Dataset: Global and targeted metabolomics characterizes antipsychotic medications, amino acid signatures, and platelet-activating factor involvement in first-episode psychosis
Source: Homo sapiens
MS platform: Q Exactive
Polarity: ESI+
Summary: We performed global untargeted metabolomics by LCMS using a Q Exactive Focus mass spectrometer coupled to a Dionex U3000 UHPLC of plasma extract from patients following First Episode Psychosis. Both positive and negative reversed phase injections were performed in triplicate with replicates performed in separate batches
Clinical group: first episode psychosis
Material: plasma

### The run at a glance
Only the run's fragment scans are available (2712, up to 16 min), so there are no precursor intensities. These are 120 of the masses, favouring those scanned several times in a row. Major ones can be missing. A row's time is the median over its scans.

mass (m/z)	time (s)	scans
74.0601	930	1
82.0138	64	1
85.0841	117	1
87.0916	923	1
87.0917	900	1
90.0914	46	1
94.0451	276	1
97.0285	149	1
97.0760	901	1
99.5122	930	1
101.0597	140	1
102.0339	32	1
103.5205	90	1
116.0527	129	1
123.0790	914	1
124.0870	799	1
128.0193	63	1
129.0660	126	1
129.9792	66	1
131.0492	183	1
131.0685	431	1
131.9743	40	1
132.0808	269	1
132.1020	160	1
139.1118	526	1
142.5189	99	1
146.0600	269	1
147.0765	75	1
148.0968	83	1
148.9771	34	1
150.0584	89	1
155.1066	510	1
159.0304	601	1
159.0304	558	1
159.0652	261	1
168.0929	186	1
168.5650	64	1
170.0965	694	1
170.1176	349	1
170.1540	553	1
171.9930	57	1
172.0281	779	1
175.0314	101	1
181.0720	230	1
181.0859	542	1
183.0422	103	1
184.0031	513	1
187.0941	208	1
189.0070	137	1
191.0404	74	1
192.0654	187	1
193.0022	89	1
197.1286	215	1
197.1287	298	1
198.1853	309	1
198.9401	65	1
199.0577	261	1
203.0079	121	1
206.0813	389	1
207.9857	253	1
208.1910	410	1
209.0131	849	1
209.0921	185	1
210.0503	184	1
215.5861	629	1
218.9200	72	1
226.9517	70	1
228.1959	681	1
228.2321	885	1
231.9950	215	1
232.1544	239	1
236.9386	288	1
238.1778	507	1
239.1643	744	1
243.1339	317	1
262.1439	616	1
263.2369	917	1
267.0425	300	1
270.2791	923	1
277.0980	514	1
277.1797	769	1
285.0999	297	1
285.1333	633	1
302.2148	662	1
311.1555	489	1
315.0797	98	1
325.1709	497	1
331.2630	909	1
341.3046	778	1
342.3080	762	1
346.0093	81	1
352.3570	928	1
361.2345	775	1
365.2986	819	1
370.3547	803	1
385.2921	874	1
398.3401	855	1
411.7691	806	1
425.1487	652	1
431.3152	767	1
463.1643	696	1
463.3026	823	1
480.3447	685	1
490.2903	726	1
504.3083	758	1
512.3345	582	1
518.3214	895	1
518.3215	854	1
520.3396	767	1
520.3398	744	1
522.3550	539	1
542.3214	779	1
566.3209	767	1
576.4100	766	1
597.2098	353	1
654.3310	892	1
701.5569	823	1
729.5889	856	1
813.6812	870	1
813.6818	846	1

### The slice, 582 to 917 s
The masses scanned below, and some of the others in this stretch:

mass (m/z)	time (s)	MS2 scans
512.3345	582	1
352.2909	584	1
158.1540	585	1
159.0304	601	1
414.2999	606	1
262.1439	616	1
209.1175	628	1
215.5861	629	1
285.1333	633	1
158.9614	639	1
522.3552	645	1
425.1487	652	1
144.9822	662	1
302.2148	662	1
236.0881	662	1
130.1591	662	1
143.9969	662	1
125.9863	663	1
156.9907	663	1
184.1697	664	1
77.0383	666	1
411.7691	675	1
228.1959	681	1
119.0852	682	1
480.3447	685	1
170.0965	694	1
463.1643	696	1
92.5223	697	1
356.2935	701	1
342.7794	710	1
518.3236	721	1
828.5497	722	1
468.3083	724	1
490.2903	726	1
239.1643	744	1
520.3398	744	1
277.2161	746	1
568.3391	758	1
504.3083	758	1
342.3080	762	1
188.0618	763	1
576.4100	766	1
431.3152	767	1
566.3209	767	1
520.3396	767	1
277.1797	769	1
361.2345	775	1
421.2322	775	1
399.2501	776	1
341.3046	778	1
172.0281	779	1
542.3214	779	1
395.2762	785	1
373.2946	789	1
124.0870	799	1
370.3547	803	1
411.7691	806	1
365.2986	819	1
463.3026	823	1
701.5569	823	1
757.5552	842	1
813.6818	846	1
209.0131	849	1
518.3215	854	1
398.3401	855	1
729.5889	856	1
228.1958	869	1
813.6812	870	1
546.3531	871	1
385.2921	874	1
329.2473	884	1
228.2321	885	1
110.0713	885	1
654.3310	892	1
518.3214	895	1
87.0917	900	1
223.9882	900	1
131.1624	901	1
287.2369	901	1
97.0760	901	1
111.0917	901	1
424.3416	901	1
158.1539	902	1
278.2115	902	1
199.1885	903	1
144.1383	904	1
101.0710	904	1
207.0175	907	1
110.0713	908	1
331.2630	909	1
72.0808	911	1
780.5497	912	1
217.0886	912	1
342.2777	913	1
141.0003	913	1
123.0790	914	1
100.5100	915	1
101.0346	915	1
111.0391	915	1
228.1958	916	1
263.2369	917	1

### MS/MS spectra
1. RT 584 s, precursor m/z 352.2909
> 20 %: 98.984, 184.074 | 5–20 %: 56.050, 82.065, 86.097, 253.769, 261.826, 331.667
By mass alone: 86.097 C5H12N+, 82.065 C5H8N+, 56.050 C3H6N+.

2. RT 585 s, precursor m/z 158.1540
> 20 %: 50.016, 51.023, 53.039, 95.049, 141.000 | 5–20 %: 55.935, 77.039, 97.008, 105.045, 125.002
Ion formula probably C9H20NO+. This spectrum alone may not be enough to confirm it.

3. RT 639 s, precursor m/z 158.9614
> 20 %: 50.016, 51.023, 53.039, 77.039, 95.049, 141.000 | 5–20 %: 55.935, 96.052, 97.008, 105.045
Unknown.

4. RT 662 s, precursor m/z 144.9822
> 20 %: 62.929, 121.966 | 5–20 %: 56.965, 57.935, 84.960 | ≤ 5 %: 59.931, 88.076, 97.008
Likely inorganic or metal-containing ion.

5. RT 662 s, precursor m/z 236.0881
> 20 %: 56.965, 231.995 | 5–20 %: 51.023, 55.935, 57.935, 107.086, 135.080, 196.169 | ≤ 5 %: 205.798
By mass alone: 135.080 C9H11O+, 107.086 C8H11+, 51.023 C4H3+.

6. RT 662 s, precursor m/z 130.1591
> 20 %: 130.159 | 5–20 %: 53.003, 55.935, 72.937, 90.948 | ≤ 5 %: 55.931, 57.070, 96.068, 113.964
Ion formula probably C8H20N+. This scan alone may not settle the call.

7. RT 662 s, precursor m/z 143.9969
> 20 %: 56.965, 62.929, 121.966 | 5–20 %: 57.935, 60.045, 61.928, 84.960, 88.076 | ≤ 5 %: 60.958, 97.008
Likely inorganic or metal-containing ion.

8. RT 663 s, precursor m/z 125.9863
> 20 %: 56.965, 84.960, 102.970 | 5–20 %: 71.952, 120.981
Likely inorganic or metal-containing ion.

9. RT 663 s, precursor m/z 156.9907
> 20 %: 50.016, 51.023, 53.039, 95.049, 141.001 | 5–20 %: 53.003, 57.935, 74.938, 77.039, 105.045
No confident match or formula.

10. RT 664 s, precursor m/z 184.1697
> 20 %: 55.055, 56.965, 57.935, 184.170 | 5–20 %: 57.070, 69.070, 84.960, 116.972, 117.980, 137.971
Ion formula probably C11H22NO+.

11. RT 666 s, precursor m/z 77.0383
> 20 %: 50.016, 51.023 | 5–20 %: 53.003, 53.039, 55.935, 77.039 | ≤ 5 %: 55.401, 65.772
Ion formula probably C6H5+.
Peaks:
  77.039 C6H5+ precursor
  51.023 C4H3+ (C2H2 lost)
  50.016 C4H2+•

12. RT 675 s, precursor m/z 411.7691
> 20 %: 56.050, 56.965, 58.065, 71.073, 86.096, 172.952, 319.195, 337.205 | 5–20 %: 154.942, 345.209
By mass alone: 86.096 C5H12N+, 58.065 C3H8N+, 56.050 C3H6N+.

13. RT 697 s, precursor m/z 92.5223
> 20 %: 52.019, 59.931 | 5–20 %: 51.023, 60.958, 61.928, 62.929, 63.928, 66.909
No confident match or formula.

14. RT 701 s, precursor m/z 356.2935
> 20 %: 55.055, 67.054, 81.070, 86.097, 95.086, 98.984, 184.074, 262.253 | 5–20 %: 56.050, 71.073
By mass alone: 95.086 C7H11+, 86.097 C5H12N+, 81.070 C6H9+, 67.054 C5H7+, 56.050 C3H6N+, 55.055 C4H7+.

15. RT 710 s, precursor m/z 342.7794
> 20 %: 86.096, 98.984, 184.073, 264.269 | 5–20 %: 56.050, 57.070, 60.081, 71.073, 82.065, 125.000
By mass alone: 86.096 C5H12N+, 82.065 C5H8N+, 60.081 C3H10N+, 57.070 C4H9+, 56.050 C3H6N+.

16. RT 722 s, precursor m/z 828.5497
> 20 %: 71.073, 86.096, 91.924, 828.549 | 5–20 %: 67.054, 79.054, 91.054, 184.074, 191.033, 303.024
Likely the lipid PC 38:6 (C46H80NO8P, [M+Na]+). This ion alone may not settle the call.
Peaks:
  828.549 C46H80NNaO8P+ precursor
  303.024 C9H13NaO8P+
  91.054 C7H7+
  86.096 C5H12N+
  79.054 C6H7+
  67.054 C5H7+

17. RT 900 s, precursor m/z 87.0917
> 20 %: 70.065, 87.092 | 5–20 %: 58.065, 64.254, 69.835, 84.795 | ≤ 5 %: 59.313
C4H11N2+; most likely C4H10N2 as [M+H]+. No structure assigned.
Candidates for C4H10N2 [M+H]+, with the chance of each:
  2-methylprop-1-ene-1,1-diamine, CC(C)=C(N)N (0.11)
  1-imino-2-methylpropan-2-amine, CC(C)(N)C=N (0.04)
  but-3-ene-1,1-diamine, C=CCC(N)N (0.04)
  2-(methylideneamino)propan-2-amine, C=NC(C)(C)N (0.04)
  pyrrolidin-3-amine, NC1CCNC1 (0.03)
  something else (0.74)
Peaks:
  87.092 C4H11N2+ precursor
  70.065 C4H8N+ (NH3 lost)
  58.065 C3H8N+ (CH3N lost)

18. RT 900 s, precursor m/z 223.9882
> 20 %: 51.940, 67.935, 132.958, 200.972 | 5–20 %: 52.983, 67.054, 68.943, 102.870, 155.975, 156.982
Likely inorganic or metal-containing ion.

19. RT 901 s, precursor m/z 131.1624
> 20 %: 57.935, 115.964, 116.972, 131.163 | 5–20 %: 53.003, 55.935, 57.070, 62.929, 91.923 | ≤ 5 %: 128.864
Likely inorganic or metal-containing ion.

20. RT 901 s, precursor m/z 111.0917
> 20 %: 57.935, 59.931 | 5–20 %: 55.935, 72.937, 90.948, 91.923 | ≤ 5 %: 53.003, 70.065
Likely inorganic or metal-containing ion.

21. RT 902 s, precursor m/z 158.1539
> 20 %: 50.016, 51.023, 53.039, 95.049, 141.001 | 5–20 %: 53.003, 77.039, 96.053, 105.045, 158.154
Ion formula probably C9H20NO+. This spectrum alone may not be enough to confirm it.

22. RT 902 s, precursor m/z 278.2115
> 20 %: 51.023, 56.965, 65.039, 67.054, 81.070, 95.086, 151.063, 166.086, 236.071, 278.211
Likely 2-Ethylhexyl 4-(dimethylamino)benzoate, CCCCC(CC)COC(=O)c1ccc(N(C)C)cc1 (C17H27NO2, [M+H]+). Class: Benzene and substituted derivatives.
Candidates for C17H27NO2 [M+H]+, with the chance of each:
  2-Ethylhexyl 4-(dimethylamino)benzoate, CCCCC(CC)COC(=O)c1ccc(N(C)C)cc1 (0.87)
  something else (0.13)
Peaks:
  278.211 C17H28NO2+ precursor
  166.086 C9H12NO2+ (*OC(=O)c1ccc(N(C)C)cc1)
  151.063 C8H9NO2+•
  95.086 C7H11+
  81.070 C6H9+
  67.054 C5H7+
  65.039 C5H5+
  51.023 C4H3+

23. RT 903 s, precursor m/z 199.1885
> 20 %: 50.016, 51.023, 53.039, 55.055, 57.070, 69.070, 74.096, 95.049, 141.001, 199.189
C12H24NO+; most likely C12H23NO as [M+H]+. No structure assigned. What was isolated is the M+1 isotope of that ion.

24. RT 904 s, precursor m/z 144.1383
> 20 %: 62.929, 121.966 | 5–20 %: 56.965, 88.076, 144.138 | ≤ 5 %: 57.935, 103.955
Ion formula probably C8H18NO+. This spectrum alone may not be enough to confirm it. Some main peaks are unassigned, so the spectrum may be mixed.

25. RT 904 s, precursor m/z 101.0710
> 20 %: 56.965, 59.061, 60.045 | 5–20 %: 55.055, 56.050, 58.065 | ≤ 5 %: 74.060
The ion is C4H9N2O+.

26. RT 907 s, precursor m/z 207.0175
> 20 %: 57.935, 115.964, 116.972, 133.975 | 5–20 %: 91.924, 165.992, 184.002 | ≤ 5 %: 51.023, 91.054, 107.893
Likely inorganic or metal-containing ion.

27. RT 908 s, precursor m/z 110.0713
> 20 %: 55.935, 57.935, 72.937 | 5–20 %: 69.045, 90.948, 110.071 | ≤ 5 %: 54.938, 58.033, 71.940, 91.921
Likely inorganic or metal-containing ion.

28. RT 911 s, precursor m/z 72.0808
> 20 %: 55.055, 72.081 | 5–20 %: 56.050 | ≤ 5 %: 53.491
The ion is C4H10N+.
Candidates for C4H9N [M+H]+, with the chance of each:
  Pyrrolidine, C1CCNC1 (0.21)
  something else (0.79)
Peaks:
  72.081 C4H10N+ precursor
  56.050 C3H6N+ (CH4 lost)
  55.055 C4H7+ (NH3 lost)

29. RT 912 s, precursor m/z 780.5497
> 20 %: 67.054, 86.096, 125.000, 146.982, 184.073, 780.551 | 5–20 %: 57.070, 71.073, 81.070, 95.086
A weak lead: PC 36:5, C44H78NO8P, [M+H]+.
Peaks:
  780.551 C44H79NO8P+ precursor
  184.073 C5H15NO4P+
  125.000 C2H6O4P+
  95.086 C7H11+
  86.096 C5H12N+
  81.070 C6H9+
  67.054 C5H7+
  57.070 C4H9+

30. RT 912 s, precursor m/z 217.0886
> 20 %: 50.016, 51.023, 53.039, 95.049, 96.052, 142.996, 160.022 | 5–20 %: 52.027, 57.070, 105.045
Candidate ion formulas, none certain: C10H17O3S+ 0.14. By mass alone: 95.049 C6H7O+, 57.070 C4H9+, 53.039 C4H5+, 51.023 C4H3+.

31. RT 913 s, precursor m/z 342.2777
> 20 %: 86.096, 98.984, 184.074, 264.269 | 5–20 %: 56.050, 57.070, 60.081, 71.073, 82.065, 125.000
By mass alone: 86.096 C5H12N+, 82.065 C5H8N+, 60.081 C3H10N+, 57.070 C4H9+, 56.050 C3H6N+.

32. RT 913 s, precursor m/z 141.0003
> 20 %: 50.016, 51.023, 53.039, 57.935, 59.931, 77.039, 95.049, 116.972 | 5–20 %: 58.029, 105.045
The ion is C6H5O2S+. Some main peaks are unassigned, so the spectrum may be mixed.

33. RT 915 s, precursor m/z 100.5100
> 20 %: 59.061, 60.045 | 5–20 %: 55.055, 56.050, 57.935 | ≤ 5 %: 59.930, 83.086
No confident match or formula.

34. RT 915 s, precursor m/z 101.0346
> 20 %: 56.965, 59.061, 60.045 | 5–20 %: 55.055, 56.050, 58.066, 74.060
Ion formula probably C3H5N2O2+. Some main peaks are unassigned, so the spectrum may be mixed.

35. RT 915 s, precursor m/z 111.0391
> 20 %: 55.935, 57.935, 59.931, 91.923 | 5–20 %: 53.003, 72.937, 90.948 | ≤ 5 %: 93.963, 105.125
Likely inorganic or metal-containing ion.

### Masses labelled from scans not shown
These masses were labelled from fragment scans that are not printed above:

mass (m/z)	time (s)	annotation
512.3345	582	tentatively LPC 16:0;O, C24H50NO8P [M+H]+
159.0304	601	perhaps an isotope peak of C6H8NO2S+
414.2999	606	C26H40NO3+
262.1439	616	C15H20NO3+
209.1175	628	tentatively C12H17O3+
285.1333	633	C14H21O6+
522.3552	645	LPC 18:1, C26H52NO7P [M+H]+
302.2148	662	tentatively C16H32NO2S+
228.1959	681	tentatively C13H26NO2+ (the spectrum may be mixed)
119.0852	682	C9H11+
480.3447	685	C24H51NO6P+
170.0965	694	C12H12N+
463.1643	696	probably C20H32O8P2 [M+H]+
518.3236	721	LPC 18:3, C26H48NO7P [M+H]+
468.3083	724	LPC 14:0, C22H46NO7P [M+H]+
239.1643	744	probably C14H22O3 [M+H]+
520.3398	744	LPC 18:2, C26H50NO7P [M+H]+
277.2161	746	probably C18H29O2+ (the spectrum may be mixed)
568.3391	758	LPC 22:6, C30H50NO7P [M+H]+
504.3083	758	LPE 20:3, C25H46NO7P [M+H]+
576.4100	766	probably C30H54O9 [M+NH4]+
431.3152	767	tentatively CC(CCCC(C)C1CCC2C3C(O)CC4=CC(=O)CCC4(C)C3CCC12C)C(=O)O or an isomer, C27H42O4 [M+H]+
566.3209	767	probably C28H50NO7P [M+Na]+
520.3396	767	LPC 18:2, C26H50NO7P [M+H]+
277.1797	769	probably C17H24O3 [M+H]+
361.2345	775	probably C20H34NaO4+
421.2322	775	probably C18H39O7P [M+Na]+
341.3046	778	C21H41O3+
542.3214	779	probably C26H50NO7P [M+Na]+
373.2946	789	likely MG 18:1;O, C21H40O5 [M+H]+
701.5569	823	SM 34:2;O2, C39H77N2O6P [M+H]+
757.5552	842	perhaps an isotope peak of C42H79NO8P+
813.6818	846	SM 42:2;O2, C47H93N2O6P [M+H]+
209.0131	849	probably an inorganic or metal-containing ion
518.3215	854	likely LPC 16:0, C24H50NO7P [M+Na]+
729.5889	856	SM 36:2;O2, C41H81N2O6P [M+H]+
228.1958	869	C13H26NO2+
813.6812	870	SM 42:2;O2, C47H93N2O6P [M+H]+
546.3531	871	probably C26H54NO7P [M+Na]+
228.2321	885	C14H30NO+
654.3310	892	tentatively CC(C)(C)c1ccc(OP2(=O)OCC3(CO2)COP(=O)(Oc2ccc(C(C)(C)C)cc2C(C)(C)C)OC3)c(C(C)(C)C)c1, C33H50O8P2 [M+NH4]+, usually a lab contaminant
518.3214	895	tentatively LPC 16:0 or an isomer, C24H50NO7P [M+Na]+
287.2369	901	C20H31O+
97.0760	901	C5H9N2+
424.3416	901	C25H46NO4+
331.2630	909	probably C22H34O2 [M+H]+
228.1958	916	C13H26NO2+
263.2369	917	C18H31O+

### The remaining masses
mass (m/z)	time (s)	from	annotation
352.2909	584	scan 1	no label
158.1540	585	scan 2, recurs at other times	tentatively C9H20NO+ (perhaps background, or a peak's tail)
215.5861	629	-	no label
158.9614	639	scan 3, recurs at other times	no label (perhaps background, or a peak's tail)
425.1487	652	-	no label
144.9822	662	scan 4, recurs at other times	probably an inorganic or metal-containing ion (perhaps background, or a peak's tail)
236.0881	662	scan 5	no label
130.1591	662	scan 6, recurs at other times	tentatively C8H20N+ (perhaps background, or a peak's tail)
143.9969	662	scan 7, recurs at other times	probably an inorganic or metal-containing ion (perhaps background, or a peak's tail)
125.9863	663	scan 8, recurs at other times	probably an inorganic or metal-containing ion (perhaps background, or a peak's tail)
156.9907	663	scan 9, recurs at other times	no label (perhaps background, or a peak's tail)
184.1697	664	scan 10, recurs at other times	tentatively C11H22NO+ (perhaps background, or a peak's tail)
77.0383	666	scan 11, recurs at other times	tentatively C6H5+ (perhaps background, or a peak's tail)
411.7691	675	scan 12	no label
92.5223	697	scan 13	no label
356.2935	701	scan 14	no label
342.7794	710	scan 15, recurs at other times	no label (perhaps background, or a peak's tail)
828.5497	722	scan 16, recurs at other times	likely PC 38:6, C46H80NO8P [M+Na]+ (perhaps background, or a peak's tail)
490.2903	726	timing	probably [M+Na]+ of the molecule that gives 468.3083 (LPC 14:0)
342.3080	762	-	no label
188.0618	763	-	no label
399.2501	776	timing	probably [M+H]+ of the molecule that gives 421.2322 (C18H39O7P)
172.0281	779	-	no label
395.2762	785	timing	probably [M+Na]+ of the molecule that gives 373.2946 (likely MG 18:1;O)
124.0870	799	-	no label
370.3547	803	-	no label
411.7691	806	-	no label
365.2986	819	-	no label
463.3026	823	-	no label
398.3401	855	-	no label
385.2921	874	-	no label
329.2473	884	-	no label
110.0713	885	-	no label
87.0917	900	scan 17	probably C4H10N2 [M+H]+
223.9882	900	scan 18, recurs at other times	probably an inorganic or metal-containing ion (perhaps background, or a peak's tail)
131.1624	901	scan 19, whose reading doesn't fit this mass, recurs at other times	no label (perhaps background, or a peak's tail)
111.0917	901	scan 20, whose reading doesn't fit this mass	no label
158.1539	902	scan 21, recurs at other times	tentatively C9H20NO+ (perhaps background, or a peak's tail)
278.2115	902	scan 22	likely 2-Ethylhexyl 4-(dimethylamino)benzoate, C17H27NO2 [M+H]+
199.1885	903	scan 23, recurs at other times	perhaps an isotope peak of C12H24NO+ (perhaps background, or a peak's tail)
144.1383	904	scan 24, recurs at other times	tentatively C8H18NO+ (the spectrum may be mixed) (perhaps background, or a peak's tail)
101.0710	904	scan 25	probably C4H9N2O+
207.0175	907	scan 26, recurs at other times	probably an inorganic or metal-containing ion (perhaps background, or a peak's tail)
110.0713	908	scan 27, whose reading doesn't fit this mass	no label
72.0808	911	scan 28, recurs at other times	C4H10N+ (perhaps background, or a peak's tail)
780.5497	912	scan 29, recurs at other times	tentatively PC 36:5, C44H78NO8P [M+H]+ (perhaps background, or a peak's tail)
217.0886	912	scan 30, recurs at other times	no label (perhaps background, or a peak's tail)
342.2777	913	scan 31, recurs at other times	no label (perhaps background, or a peak's tail)
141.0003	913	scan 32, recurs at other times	probably C6H5O2S+ (the spectrum may be mixed) (perhaps background, or a peak's tail)
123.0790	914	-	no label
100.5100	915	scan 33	no label
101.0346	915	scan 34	tentatively C3H5N2O2+ (the spectrum may be mixed)
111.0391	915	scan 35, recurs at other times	probably an inorganic or metal-containing ion (perhaps background, or a peak's tail)

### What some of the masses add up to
- At 724 s, 2 masses probably come from one molecule, LPC 14:0 (C22H46NO7P): 468.3083 [M+H]+ and 490.2903 [M+Na]+.
- At 775 s, 2 masses probably come from one molecule, C18H39O7P: 421.2322 [M+Na]+ and 399.2501 [M+H]+.
- At 789 s, 2 masses probably come from one molecule, likely MG 18:1;O (C21H40O5): 373.2946 [M+H]+ and 395.2762 [M+Na]+.